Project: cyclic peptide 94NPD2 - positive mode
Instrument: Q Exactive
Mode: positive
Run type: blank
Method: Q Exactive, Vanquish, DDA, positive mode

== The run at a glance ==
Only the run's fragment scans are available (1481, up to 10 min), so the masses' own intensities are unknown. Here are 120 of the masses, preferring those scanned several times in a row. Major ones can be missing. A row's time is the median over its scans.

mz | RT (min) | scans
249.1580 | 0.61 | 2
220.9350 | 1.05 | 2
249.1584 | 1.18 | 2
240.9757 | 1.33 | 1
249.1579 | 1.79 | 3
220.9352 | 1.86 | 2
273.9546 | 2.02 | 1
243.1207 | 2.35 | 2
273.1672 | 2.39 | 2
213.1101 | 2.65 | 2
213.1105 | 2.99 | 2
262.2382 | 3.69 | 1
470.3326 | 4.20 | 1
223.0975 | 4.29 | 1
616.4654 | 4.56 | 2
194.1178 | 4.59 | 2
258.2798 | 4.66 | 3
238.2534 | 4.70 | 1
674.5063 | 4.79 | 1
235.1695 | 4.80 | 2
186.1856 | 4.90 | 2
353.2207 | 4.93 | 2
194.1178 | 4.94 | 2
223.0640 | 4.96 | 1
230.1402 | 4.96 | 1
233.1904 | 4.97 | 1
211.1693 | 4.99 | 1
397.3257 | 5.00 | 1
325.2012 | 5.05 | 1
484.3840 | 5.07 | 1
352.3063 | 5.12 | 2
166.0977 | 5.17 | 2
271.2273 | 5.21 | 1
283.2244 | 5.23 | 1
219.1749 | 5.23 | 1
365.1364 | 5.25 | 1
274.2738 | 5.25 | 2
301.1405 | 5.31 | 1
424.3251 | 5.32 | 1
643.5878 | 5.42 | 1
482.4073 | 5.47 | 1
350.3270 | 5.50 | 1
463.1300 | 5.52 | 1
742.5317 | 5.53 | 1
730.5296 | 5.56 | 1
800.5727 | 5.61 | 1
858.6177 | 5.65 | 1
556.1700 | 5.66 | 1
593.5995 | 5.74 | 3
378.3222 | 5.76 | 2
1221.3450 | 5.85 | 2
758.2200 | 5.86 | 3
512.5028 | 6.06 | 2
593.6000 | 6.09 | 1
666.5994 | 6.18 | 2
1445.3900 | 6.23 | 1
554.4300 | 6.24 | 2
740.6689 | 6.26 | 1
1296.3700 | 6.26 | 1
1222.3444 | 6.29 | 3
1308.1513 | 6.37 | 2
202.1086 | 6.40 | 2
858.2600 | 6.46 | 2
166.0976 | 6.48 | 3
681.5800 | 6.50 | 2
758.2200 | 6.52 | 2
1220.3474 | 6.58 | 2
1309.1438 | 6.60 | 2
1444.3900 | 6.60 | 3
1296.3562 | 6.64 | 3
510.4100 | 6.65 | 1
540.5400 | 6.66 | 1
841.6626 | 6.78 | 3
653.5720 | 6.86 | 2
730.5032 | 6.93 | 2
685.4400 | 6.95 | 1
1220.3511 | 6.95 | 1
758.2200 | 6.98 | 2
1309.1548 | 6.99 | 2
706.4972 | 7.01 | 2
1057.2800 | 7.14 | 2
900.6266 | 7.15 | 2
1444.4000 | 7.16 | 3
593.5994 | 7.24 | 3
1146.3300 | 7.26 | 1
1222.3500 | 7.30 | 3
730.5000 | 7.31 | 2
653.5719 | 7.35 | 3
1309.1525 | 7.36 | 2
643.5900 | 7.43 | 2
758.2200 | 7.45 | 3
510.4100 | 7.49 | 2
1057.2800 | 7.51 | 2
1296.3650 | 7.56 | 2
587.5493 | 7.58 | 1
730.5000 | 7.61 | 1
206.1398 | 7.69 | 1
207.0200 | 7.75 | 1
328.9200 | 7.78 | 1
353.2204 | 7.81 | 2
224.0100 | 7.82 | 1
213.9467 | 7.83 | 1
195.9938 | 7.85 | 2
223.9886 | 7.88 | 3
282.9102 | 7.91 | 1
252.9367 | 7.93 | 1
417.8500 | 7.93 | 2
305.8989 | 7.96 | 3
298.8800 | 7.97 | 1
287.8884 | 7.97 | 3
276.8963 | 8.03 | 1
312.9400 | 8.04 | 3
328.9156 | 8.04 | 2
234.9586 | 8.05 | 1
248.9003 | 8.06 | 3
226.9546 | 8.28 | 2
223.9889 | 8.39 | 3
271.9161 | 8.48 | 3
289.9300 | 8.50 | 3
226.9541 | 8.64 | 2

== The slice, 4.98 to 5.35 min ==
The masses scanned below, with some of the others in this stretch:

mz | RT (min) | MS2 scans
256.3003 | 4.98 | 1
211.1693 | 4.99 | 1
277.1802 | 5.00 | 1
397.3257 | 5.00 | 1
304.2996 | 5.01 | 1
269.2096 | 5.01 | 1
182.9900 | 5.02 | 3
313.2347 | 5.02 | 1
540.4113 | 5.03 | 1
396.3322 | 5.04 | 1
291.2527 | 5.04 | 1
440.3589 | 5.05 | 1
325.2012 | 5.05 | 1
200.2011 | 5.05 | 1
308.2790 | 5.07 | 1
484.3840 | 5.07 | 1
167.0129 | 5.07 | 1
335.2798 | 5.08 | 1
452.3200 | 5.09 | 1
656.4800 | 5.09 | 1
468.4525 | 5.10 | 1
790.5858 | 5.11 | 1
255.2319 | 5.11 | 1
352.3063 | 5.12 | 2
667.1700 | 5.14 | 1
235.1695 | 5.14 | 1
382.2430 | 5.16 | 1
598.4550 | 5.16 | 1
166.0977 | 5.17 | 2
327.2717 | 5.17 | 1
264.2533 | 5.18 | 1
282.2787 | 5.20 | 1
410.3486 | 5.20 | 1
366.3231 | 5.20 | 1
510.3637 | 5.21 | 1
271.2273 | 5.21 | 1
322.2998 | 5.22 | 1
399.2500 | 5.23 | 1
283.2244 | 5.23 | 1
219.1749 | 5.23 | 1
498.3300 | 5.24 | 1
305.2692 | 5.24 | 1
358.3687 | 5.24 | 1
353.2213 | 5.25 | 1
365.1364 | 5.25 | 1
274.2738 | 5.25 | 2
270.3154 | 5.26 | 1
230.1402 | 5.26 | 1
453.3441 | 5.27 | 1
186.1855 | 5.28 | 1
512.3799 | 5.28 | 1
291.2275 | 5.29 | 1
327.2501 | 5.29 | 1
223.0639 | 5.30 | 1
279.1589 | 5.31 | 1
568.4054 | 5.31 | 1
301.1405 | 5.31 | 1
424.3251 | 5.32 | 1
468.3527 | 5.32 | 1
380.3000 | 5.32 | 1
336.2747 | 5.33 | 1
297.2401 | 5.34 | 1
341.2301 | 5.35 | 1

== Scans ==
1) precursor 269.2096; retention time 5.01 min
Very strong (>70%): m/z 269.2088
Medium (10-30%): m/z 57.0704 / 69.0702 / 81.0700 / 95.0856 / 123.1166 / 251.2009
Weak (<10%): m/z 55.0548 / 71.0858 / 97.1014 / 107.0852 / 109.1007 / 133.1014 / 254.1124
Best ion formula, uncertain: C16H29O3+. Estimated probability 0.81.
Peaks: 55.0548 C4H7+ | 57.0704 C4H9+ | 69.0702 C5H9+ | 71.0858 C5H11+ | 81.0700 C6H9+ | 95.0856 C7H11+ | 97.1014 C7H13+ | 107.0852 C8H11+ | 109.1007 C8H13+ | 123.1166 C9H15+ | 133.1014 C10H13+ | 251.2009 C16H27O2+ (loss of H2O) | 269.2088 precursor

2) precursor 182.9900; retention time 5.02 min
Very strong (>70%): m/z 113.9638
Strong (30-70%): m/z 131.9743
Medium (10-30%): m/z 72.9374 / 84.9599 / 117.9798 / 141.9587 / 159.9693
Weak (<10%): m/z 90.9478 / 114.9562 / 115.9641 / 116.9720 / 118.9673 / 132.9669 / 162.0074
Likely inorganic or metal-containing ion. Estimated probability 0.80.

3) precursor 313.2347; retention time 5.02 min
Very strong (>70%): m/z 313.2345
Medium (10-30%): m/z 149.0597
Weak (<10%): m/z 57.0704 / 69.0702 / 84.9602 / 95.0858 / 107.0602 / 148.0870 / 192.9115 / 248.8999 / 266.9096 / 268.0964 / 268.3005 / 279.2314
Best ion formula, uncertain: C18H33O4+. This scan alone may not settle the call.

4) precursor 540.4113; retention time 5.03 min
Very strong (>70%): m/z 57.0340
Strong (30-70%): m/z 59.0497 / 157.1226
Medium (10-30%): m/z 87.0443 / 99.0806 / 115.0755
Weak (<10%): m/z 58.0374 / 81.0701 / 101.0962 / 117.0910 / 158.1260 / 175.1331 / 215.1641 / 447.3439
C27H58NO9+; most likely C27H54O9 as [M+NH4]+. No structure assigned. Estimated probability 0.88. Class: Organooxygen compounds.
Peaks: 57.0340 C3H5O+ | 59.0497 C3H7O+ | 81.0701 C6H9+ | 87.0443 C4H7O2+ | 99.0806 C6H11O+ | 101.0962 C6H13O+ | 115.0755 C6H11O2+ | 117.0910 C6H13O2+ | 157.1226 C9H17O2+ | 175.1331 C9H19O3+ | 215.1641 C12H23O3+
Structure candidates for C27H54O9 [M+NH4]+, most likely first: C=CCOCC(C)OCC(C)OCC(C)OCC(C)OCC(C)OCC(C)OCC(C)OCC(C)O (in silico) 19% | C=CCOC(C)COC(C)COC(C)COC(C)COC(C)COC(C)COC(C)COC(C)CO (in silico) 3% | something else 78%

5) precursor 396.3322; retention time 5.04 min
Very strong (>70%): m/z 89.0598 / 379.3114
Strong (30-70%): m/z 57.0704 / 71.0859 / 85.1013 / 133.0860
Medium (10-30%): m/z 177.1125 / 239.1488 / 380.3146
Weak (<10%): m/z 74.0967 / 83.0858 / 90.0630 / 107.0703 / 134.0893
[M+NH4]+ of C20H42O6; a weak lead is 2-[2-[2-[2-(2-decoxyethoxy)ethoxy]ethoxy]ethoxy]ethanol, CCCCCCCCCCOCCOCCOCCOCCOCCO or something close to it. Estimated probability 0.52. Class: Organooxygen compounds.
Peaks: 57.0704 C4H9+ | 71.0859 C5H11+ | 83.0858 C6H11+ | 85.1013 C6H13+ | 89.0598 C4H9O2+ | 133.0860 C6H13O3+ | 177.1125 C8H17O4+ | 239.1488 C10H23O6+

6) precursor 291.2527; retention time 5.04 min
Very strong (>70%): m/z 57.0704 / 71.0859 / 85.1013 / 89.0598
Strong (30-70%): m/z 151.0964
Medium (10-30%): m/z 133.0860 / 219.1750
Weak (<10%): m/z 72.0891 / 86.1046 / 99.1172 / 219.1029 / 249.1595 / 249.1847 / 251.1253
Likely 2-[2-(2-decoxyethoxy)ethoxy]ethanol, CCCCCCCCCCOCCOCCOCCO or a close isomer (C16H34O4, [M+H]+). Estimated probability 0.71. Class: Organooxygen compounds.
Peaks: 57.0704 C4H9+ | 71.0859 C5H11+ | 85.1013 C6H13+ | 99.1172 C7H15+ | 151.0964 C6H15O4+

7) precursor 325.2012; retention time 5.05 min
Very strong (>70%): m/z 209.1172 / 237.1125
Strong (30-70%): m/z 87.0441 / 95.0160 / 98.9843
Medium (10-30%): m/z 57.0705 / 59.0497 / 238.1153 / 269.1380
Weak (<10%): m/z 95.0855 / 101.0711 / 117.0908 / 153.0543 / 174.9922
C18H29O5+; most likely C18H28O5 as [M+H]+. No structure assigned. This scan alone may not settle the call. Estimated probability 0.77.
Peaks: 57.0705 C4H9+ | 59.0497 C3H7O+ | 87.0441 C4H7O2+ | 95.0855 C7H11+ | 117.0908 C6H13O2+ | 153.0543 C8H9O3+ | 209.1172 C12H17O3+ | 237.1125 C13H17O4+ (loss of C5H12O) | 269.1380 C14H21O5+ (loss of C4H8)

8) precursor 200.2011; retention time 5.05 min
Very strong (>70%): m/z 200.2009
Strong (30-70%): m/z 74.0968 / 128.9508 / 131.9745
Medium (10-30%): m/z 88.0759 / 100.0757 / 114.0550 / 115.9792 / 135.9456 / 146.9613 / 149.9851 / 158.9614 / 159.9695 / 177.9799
Ion formula C12H26NO+; adduct and structure open. This scan alone may not settle the call. Much of the strong signal is not assigned to this ion.

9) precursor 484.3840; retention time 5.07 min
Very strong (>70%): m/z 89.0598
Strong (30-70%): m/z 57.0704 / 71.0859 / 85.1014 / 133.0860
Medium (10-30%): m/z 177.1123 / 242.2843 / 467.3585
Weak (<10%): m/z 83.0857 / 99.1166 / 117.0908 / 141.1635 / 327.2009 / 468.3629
[M+NH4]+ of C24H50O8; a weak lead is CCCCCCCCCCOCCOCCOCCOCCOCCOCCOCCO or something close to it. Estimated probability 0.67. Class: Organooxygen compounds.
Peaks: 57.0704 C4H9+ | 71.0859 C5H11+ | 83.0857 C6H11+ | 85.1014 C6H13+ | 89.0598 C4H9O2+ | 117.0908 C6H13O2+ | 133.0860 C6H13O3+ | 141.1635 C10H21+ | 177.1123 C8H17O4+ | 242.2843 C16H36N+ | 327.2009 C14H31O8+ | 467.3585 C24H51O8+ (loss of NH3)

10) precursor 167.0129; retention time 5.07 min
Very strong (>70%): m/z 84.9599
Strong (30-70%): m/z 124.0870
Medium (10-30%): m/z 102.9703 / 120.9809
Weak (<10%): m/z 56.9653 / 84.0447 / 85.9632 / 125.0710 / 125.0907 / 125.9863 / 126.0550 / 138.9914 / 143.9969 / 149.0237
Reads as calcium adduct ion (CaC5H7N2O2+). Estimated probability 0.89.

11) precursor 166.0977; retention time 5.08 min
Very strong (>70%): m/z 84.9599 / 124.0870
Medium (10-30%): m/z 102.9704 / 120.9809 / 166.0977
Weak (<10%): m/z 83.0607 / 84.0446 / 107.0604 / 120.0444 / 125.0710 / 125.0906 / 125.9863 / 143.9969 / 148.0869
C8H12N3O+; most likely C8H11N3O as [M+H]+. No structure assigned. Much of the strong signal is not assigned to this ion.

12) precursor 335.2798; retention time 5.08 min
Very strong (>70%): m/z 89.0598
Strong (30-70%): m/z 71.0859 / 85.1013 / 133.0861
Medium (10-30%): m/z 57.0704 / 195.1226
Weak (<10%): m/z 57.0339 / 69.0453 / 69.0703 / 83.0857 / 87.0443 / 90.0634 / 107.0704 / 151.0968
[M+H]+ of C18H38O5; a weak lead is 2-[2-[2-(2-decoxyethoxy)ethoxy]ethoxy]ethanol, CCCCCCCCCCOCCOCCOCCOCCO or something close to it. Estimated probability 0.69. Class: Organooxygen compounds.
Peaks: 57.0339 C3H5O+ | 57.0704 C4H9+ | 71.0859 C5H11+ | 85.1013 C6H13+ | 107.0704 C4H11O3+ | 151.0968 C6H15O4+ | 195.1226 C8H19O5+

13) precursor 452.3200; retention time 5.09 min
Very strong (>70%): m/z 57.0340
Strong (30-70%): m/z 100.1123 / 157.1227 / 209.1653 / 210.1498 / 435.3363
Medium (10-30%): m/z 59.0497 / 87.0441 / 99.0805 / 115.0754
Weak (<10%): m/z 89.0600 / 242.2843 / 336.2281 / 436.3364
Fragments with one fitting formula: 100.1123 C6H14N+, 89.0600 C4H9O2+, 87.0441 C4H7O2+, 59.0497 C3H7O+, 57.0340 C3H5O+. No formula scored well. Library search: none.

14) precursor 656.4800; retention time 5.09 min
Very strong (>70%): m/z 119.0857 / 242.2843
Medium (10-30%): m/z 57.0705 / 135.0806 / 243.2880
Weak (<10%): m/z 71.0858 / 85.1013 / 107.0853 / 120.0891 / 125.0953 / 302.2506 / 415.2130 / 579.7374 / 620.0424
Fragments with one fitting formula: 71.0858 C5H11+, 57.0705 C4H9+. No formula scored well. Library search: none.

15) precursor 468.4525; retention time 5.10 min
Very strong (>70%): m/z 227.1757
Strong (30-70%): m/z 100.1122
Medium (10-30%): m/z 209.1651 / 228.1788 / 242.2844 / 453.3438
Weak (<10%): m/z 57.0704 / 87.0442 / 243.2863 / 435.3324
Fragments with one fitting formula: 100.1122 C6H14N+. Ranked ion formulas (unconfirmed): C28H58N3O2+, score 0.42. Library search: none.

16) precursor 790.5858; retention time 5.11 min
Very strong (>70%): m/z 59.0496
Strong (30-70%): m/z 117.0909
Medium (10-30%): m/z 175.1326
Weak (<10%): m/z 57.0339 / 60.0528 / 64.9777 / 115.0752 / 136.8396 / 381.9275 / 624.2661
[M+NH4]+ of C39H80O14, probably CC(O)COC(C)COC(C)COC(C)COC(C)COC(C)COC(C)COC(C)COC(C)COC(C)COC(C)COC(C)COC(C)CO. Estimated probability 0.77. Class: Organooxygen compounds.
Peaks: 57.0339 C3H5O+ | 59.0496 C3H7O+ | 117.0909 C6H13O2+ | 175.1326 C9H19O3+
Structure candidates for C39H80O14 [M+NH4]+, most likely first: CC(O)COC(C)COC(C)COC(C)COC(C)COC(C)COC(C)COC(C)COC(C)COC(C)COC(C)COC(C)COC(C)CO 77% | something else 23%

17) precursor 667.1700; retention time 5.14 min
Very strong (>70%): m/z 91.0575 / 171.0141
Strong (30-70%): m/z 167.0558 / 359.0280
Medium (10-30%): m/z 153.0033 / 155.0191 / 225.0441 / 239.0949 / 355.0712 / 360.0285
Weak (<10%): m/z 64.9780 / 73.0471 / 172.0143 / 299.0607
Ranked ion formulas (unconfirmed): C30H35O15S+, score 0.36. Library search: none.

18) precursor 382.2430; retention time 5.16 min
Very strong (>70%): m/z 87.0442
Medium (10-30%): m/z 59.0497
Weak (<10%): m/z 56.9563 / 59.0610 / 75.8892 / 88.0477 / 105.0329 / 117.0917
C17H36NO8+; most likely C17H32O8 as [M+NH4]+. No structure assigned. This scan alone may not settle the call. Estimated probability 0.87.
Peaks: 59.0497 C3H7O+ | 87.0442 C4H7O2+

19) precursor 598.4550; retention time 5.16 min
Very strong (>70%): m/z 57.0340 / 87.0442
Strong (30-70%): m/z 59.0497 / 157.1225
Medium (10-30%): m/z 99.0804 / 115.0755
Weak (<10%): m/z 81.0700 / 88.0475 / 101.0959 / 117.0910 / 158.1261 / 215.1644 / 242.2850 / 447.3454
Best ion formula, uncertain: C30H64NO10+. Estimated probability 0.58.
Peaks: 57.0340 C3H5O+ | 59.0497 C3H7O+ | 81.0700 C6H9+ | 87.0442 C4H7O2+ | 99.0804 C6H11O+ | 115.0755 C6H11O2+ | 117.0910 C6H13O2+ | 157.1225 C9H17O2+ | 215.1644 C12H23O3+
Structure candidates for C30H60O10 [M+NH4]+, most likely first: C=CCOCC(C)OCC(C)OCC(C)OCC(C)OCC(C)OCC(C)OCC(C)OCC(C)OCC(C)O (in silico) 11% | something else 89%

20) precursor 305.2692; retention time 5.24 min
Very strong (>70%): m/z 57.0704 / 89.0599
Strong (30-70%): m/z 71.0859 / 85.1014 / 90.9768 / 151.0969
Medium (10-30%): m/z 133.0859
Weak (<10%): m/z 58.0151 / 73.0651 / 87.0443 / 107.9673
[M+H]+ of C17H36O4; a weak lead is 2-[2-(2-undecoxyethoxy)ethoxy]ethanol, CCCCCCCCCCCOCCOCCOCCO or something close to it. Estimated probability 0.69. Class: Organooxygen compounds.
Peaks: 57.0704 C4H9+ | 71.0859 C5H11+ | 73.0651 C4H9O+ | 85.1014 C6H13+ | 87.0443 C4H7O2+ | 151.0969 C6H15O4+

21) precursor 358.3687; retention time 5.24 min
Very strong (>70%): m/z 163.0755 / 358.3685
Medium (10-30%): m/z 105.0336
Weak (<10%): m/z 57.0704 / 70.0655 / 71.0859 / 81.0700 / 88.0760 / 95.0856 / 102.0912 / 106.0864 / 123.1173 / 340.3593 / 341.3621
Ion formula C22H48NO2+; adduct and structure open.

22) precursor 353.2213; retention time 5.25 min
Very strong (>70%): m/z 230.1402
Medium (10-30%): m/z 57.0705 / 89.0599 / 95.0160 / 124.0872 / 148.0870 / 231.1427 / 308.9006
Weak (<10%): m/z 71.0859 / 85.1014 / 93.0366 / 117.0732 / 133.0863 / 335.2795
Reads as magnesium adduct ion (MgC13H35N3O4S+). This scan alone may not settle the call. Estimated probability 0.66.

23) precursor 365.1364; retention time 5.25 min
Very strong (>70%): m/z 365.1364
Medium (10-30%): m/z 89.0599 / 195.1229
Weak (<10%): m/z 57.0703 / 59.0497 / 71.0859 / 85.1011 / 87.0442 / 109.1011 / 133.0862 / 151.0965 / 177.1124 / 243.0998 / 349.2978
[M+Na]+ of C20H22O5; a weak lead is Di(propylene glycol) dibenzoate, CC(COCC(C)OC(=O)c1ccccc1)OC(=O)c1ccccc1 or something close to it. Estimated probability 0.56.
Peaks: 57.0703 C4H9+ | 59.0497 C3H7O+ | 71.0859 C5H11+ | 85.1011 C6H13+ | 87.0442 C4H7O2+ | 109.1011 C8H13+ | 151.0965 C6H15O4+ | 365.1364 precursor
Structure candidates for C20H22O5 [M+Na]+, most likely first: Di(propylene glycol) dibenzoate, CC(COCC(C)OC(=O)c1ccccc1)OC(=O)c1ccccc1 12% | 3-(3-benzoyloxypropoxy)propyl benzoate, O=C(OCCCOCCCOC(=O)c1ccccc1)c1ccccc1 5% | something else 83%

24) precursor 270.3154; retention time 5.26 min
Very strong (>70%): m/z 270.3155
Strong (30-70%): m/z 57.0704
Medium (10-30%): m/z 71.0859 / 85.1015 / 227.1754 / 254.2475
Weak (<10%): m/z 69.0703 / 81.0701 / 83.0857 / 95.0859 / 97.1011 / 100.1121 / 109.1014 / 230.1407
Best ion formula, uncertain: C18H40N+. Estimated probability 0.87. Class: Organonitrogen compounds.
Peaks: 57.0704 C4H9+ | 69.0703 C5H9+ | 71.0859 C5H11+ | 83.0857 C6H11+ | 85.1015 C6H13+ | 97.1011 C7H13+ | 100.1121 C6H14N+ | 270.3155 precursor

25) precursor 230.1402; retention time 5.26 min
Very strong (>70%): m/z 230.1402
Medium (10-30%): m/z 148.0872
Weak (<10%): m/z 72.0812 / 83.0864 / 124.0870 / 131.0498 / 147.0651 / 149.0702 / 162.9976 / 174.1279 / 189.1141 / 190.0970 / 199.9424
Ion formula C12H16N5+; adduct and structure open. Estimated probability 0.96. Class: Diazines. This scan alone may not settle the call.
Peaks: 72.0812 C4H10N+ | 83.0864 C6H11+ | 124.0870 C6H10N3+ | 147.0651 C7H7N4+ (loss of C5H9N) | 148.0872 C8H10N3+ (loss of C4H6N2) | 189.1141 C10H13N4+ (loss of C2H3N) | 230.1402 precursor

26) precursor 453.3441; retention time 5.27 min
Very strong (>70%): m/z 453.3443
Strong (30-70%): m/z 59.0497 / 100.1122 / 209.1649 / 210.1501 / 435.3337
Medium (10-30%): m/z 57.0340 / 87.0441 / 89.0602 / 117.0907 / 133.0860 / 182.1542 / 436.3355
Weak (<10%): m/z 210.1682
Best ion formula, uncertain: C24H45N4O4+. Estimated probability 0.78.
Peaks: 57.0340 C3H5O+ | 59.0497 C3H7O+ | 87.0441 C4H7O2+ | 100.1122 C6H14N+ | 117.0907 C6H13O2+ | 182.1542 C11H20NO+ | 209.1649 C12H21N2O+ | 210.1501 C12H20NO2+ | 435.3337 C24H43N4O3+ (loss of H2O) | 453.3443 precursor

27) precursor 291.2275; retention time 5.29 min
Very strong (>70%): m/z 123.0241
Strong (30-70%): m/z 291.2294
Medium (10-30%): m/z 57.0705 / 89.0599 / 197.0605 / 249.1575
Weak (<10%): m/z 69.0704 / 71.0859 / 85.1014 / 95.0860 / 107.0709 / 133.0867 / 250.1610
Fragments with one fitting formula: 89.0599 C4H9O2+, 85.1014 C6H13+, 57.0705 C4H9+. No formula scored well. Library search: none.

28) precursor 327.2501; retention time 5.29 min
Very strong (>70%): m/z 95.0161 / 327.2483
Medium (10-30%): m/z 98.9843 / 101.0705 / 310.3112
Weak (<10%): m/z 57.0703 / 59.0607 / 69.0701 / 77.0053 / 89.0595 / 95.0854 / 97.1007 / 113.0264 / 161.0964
Comes out with scan 20, and the two masses fit one molecule, C17H36O4, as [M+H]+ there and [M+Na]+ here. That would make the ion C17H36NaO4+.

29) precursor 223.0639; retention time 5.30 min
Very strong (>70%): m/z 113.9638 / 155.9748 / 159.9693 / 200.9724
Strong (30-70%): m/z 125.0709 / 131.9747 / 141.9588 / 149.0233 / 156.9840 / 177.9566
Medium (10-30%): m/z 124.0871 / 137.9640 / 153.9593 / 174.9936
Likely inorganic or metal-containing ion. Estimated probability 0.80.

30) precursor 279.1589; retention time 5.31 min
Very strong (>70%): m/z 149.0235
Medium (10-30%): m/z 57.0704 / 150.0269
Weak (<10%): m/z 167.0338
[M+H]+ of C16H22O4; a weak lead is Dibutyl phthalate, CCCCOC(=O)c1ccccc1C(=O)OCCCC or something close to it. Estimated probability 0.55. Class: Benzene and substituted derivatives.
Peaks: 57.0704 C4H9+ | 149.0235 C8H5O3+

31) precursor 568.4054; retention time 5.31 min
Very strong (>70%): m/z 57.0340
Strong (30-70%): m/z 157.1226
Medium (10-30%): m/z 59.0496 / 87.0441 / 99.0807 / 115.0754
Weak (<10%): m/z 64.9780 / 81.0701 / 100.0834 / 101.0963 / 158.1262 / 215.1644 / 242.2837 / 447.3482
C28H58NO10+; most likely C28H54O10 as [M+NH4]+. No structure assigned. Estimated probability 0.85.
Peaks: 57.0340 C3H5O+ | 59.0496 C3H7O+ | 81.0701 C6H9+ | 87.0441 C4H7O2+ | 99.0807 C6H11O+ | 101.0963 C6H13O+ | 115.0754 C6H11O2+ | 157.1226 C9H17O2+

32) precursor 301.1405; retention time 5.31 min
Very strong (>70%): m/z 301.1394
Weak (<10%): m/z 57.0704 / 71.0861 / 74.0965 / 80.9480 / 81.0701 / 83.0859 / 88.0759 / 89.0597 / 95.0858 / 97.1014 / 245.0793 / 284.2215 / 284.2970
Appears at about the same time as scan 30, and together they fit one molecule, C16H22O4, as [M+H]+ there and [M+Na]+ here. [M+Na]+ of C16H22O4; a weak lead is Dibutyl phthalate, CCCCOC(=O)c1ccccc1C(=O)OCCCC or something close to it. Estimated probability 0.52. Class: Benzene and substituted derivatives. Another ion of the same compound would help confirm this.
Peaks: 57.0704 C4H9+ | 71.0861 C5H11+ | 81.0701 C6H9+ | 83.0859 C6H11+ | 95.0858 C7H11+ | 97.1014 C7H13+ | 245.0793 C12H14NaO4+ (loss of C4H8) | 301.1394 precursor

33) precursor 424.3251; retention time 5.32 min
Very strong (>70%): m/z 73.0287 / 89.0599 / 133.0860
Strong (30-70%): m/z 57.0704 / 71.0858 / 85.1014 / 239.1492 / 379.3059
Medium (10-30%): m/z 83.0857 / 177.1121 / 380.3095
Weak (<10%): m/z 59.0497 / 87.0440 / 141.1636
C21H46NO7+; most likely C21H42O7 as [M+NH4]+. No structure assigned. Estimated probability 0.82. Class: Carboxylic acids and derivatives.
Peaks: 57.0704 C4H9+ | 59.0497 C3H7O+ | 71.0858 C5H11+ | 73.0287 C3H5O2+ | 83.0857 C6H11+ | 85.1014 C6H13+ | 87.0440 C4H7O2+ | 89.0599 C4H9O2+ | 133.0860 C6H13O3+ | 141.1636 C10H21+ | 177.1121 C8H17O4+ | 239.1492 C10H23O6+ | 379.3059 C20H43O6+ (loss of CH3NO)
Structure candidates for C21H42O7 [M+NH4]+, most likely first: CCCCCCCCCCOCCOCCOCCOCCOCCOC=O (in silico) 17% | something else 83%

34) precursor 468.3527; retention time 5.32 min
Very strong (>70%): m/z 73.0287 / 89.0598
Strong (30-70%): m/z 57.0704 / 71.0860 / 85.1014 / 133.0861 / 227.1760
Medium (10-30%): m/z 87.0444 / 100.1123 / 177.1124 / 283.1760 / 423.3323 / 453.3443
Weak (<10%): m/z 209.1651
C23H50NO8+; most likely C23H46O8 as [M+NH4]+. No structure assigned. Estimated probability 0.80.
Peaks: 57.0704 C4H9+ | 71.0860 C5H11+ | 73.0287 C3H5O2+ | 85.1014 C6H13+ | 87.0444 C4H7O2+ | 89.0598 C4H9O2+ | 133.0861 C6H13O3+ | 177.1124 C8H17O4+ | 283.1760 C12H27O7+ | 423.3323 C22H47O7+ (loss of CH3NO)
Structure candidates for C23H46O8 [M+NH4]+, most likely first: CCCCCCCCCCOCCOCCOCCOCCOCCOCCOC=O (in silico) 19% | something else 81%

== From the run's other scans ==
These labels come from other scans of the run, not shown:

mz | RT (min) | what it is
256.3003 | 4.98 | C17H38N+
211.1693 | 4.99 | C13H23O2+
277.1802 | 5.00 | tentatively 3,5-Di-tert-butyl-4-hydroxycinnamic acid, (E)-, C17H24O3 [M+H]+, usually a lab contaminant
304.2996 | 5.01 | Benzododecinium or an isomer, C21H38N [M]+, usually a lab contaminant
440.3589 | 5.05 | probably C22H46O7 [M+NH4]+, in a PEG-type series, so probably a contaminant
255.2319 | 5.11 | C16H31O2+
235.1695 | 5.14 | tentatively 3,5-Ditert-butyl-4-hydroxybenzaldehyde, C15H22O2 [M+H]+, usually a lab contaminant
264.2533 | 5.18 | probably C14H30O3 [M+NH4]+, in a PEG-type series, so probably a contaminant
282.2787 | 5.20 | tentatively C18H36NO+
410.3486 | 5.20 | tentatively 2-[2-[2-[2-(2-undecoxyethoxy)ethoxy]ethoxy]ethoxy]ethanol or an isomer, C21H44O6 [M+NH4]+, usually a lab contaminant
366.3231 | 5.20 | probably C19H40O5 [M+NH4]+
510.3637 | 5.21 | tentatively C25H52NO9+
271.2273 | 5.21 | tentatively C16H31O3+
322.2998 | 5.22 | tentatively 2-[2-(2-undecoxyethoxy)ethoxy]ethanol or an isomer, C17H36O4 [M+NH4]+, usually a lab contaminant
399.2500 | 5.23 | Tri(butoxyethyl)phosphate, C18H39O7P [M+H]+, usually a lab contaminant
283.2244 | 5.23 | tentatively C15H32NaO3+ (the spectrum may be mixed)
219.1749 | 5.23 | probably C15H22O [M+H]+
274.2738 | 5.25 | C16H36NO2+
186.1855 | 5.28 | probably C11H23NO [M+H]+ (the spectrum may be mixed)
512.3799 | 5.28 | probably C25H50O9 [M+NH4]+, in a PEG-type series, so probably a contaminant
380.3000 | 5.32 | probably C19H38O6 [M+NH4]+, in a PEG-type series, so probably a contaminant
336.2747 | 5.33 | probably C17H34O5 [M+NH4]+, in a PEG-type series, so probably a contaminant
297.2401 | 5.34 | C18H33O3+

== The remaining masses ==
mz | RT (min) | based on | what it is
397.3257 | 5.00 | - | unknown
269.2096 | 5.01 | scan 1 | tentatively C16H29O3+
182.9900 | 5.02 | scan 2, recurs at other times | probably an inorganic or metal-containing ion (perhaps background, or a peak's tail)
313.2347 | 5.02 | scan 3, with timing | tentatively C18H33O4+, though it may just be [M+Na]+ of the molecule that gives 291.2527 (likely 2-[2-(2-decoxyethoxy)ethoxy]ethanol or an isomer), usually a lab contaminant
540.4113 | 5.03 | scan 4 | probably C27H54O9 [M+NH4]+
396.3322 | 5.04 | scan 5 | tentatively 2-[2-[2-[2-(2-decoxyethoxy)ethoxy]ethoxy]ethoxy]ethanol or an isomer, C20H42O6 [M+NH4]+, usually a lab contaminant
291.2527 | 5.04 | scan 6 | likely 2-[2-(2-decoxyethoxy)ethoxy]ethanol or an isomer, C16H34O4 [M+H]+, usually a lab contaminant
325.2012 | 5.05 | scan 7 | probably C18H28O5 [M+H]+
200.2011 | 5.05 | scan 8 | probably C12H26NO+ (the spectrum may be mixed)
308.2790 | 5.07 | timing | probably [M+NH4]+ of the molecule that gives 291.2527 (likely 2-[2-(2-decoxyethoxy)ethoxy]ethanol or an isomer), usually a lab contaminant
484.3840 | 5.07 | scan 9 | tentatively CCCCCCCCCCOCCOCCOCCOCCOCCOCCOCCO or an isomer, C24H50O8 [M+NH4]+, usually a lab contaminant
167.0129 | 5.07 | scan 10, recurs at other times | probably a calcium adduct ion (perhaps background, or a peak's tail)
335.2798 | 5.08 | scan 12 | tentatively 2-[2-[2-(2-decoxyethoxy)ethoxy]ethoxy]ethanol or an isomer, C18H38O5 [M+H]+, usually a lab contaminant
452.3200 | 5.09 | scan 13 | unknown
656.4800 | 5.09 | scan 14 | unknown
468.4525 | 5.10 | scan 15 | unknown
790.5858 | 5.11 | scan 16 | likely CC(O)COC(C)COC(C)COC(C)COC(C)COC(C)COC(C)COC(C)COC(C)COC(C)COC(C)COC(C)COC(C)CO, C39H80O14 [M+NH4]+, usually a lab contaminant
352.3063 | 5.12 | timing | probably [M+NH4]+ of the molecule that gives 335.2798 (C18H38O5), usually a lab contaminant
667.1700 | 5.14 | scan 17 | unknown
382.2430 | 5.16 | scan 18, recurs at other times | probably C17H32O8 [M+NH4]+ (perhaps background, or a peak's tail)
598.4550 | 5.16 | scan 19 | tentatively C30H64NO10+
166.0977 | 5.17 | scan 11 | probably C8H11N3O [M+H]+ (the spectrum may be mixed)
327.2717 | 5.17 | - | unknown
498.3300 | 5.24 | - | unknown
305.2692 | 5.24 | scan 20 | tentatively 2-[2-(2-undecoxyethoxy)ethoxy]ethanol or an isomer, C17H36O4 [M+H]+, usually a lab contaminant
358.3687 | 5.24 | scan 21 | probably C22H48NO2+
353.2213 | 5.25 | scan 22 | probably a magnesium adduct ion
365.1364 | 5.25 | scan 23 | tentatively Di(propylene glycol) dibenzoate or an isomer, C20H22O5 [M+Na]+, usually a lab contaminant
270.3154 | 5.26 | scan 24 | tentatively C18H40N+
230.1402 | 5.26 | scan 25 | probably C12H16N5+
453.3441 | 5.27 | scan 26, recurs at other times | tentatively C24H45N4O4+ (perhaps background, or a peak's tail)
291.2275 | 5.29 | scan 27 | unknown
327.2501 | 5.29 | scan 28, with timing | probably [M+Na]+ of the molecule that gives 305.2692 (tentatively 2-[2-(2-undecoxyethoxy)ethoxy]ethanol or an isomer), usually a lab contaminant
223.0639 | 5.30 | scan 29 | probably an inorganic or metal-containing ion
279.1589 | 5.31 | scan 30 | tentatively Dibutyl phthalate or an isomer, C16H22O4 [M+H]+, usually a lab contaminant
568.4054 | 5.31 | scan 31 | probably C28H54O10 [M+NH4]+
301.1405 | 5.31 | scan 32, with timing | probably [M+Na]+ of the molecule that gives 279.1589 (tentatively Dibutyl phthalate or an isomer), usually a lab contaminant
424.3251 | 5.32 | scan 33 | probably C21H42O7 [M+NH4]+, in a PEG-type series, so probably a contaminant
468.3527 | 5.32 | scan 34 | probably C23H46O8 [M+NH4]+, in a PEG-type series, so probably a contaminant
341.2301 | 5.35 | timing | probably [M+Na]+ of the molecule that gives 336.2747 (C17H34O5), in a PEG-type series, so probably a contaminant

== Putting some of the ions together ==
- At 5.04 min, 2 masses probably come from one molecule, likely 2-[2-(2-decoxyethoxy)ethoxy]ethanol or an isomer (C16H34O4), usually a lab contaminant: 291.2527 [M+H]+ and 308.2790 [M+NH4]+.
- At 5.08 min, 2 masses probably come from one molecule, tentatively 2-[2-[2-(2-decoxyethoxy)ethoxy]ethoxy]ethanol or an isomer (C18H38O5), usually a lab contaminant: 335.2798 [M+H]+ and 352.3063 [M+NH4]+.
- At 5.24 min, 2 masses probably come from one molecule, tentatively 2-[2-(2-undecoxyethoxy)ethoxy]ethanol or an isomer (C17H36O4), usually a lab contaminant: 305.2692 [M+H]+ and 327.2501 [M+Na]+.
- At 5.31 min, 2 masses probably come from one molecule, tentatively Dibutyl phthalate or an isomer (C16H22O4), usually a lab contaminant: 279.1589 [M+H]+ and 301.1405 [M+Na]+.
- At 5.33 min, 2 masses probably come from one molecule, C17H34O5, in a PEG-type series, so probably a contaminant: 336.2747 [M+NH4]+ and 341.2301 [M+Na]+.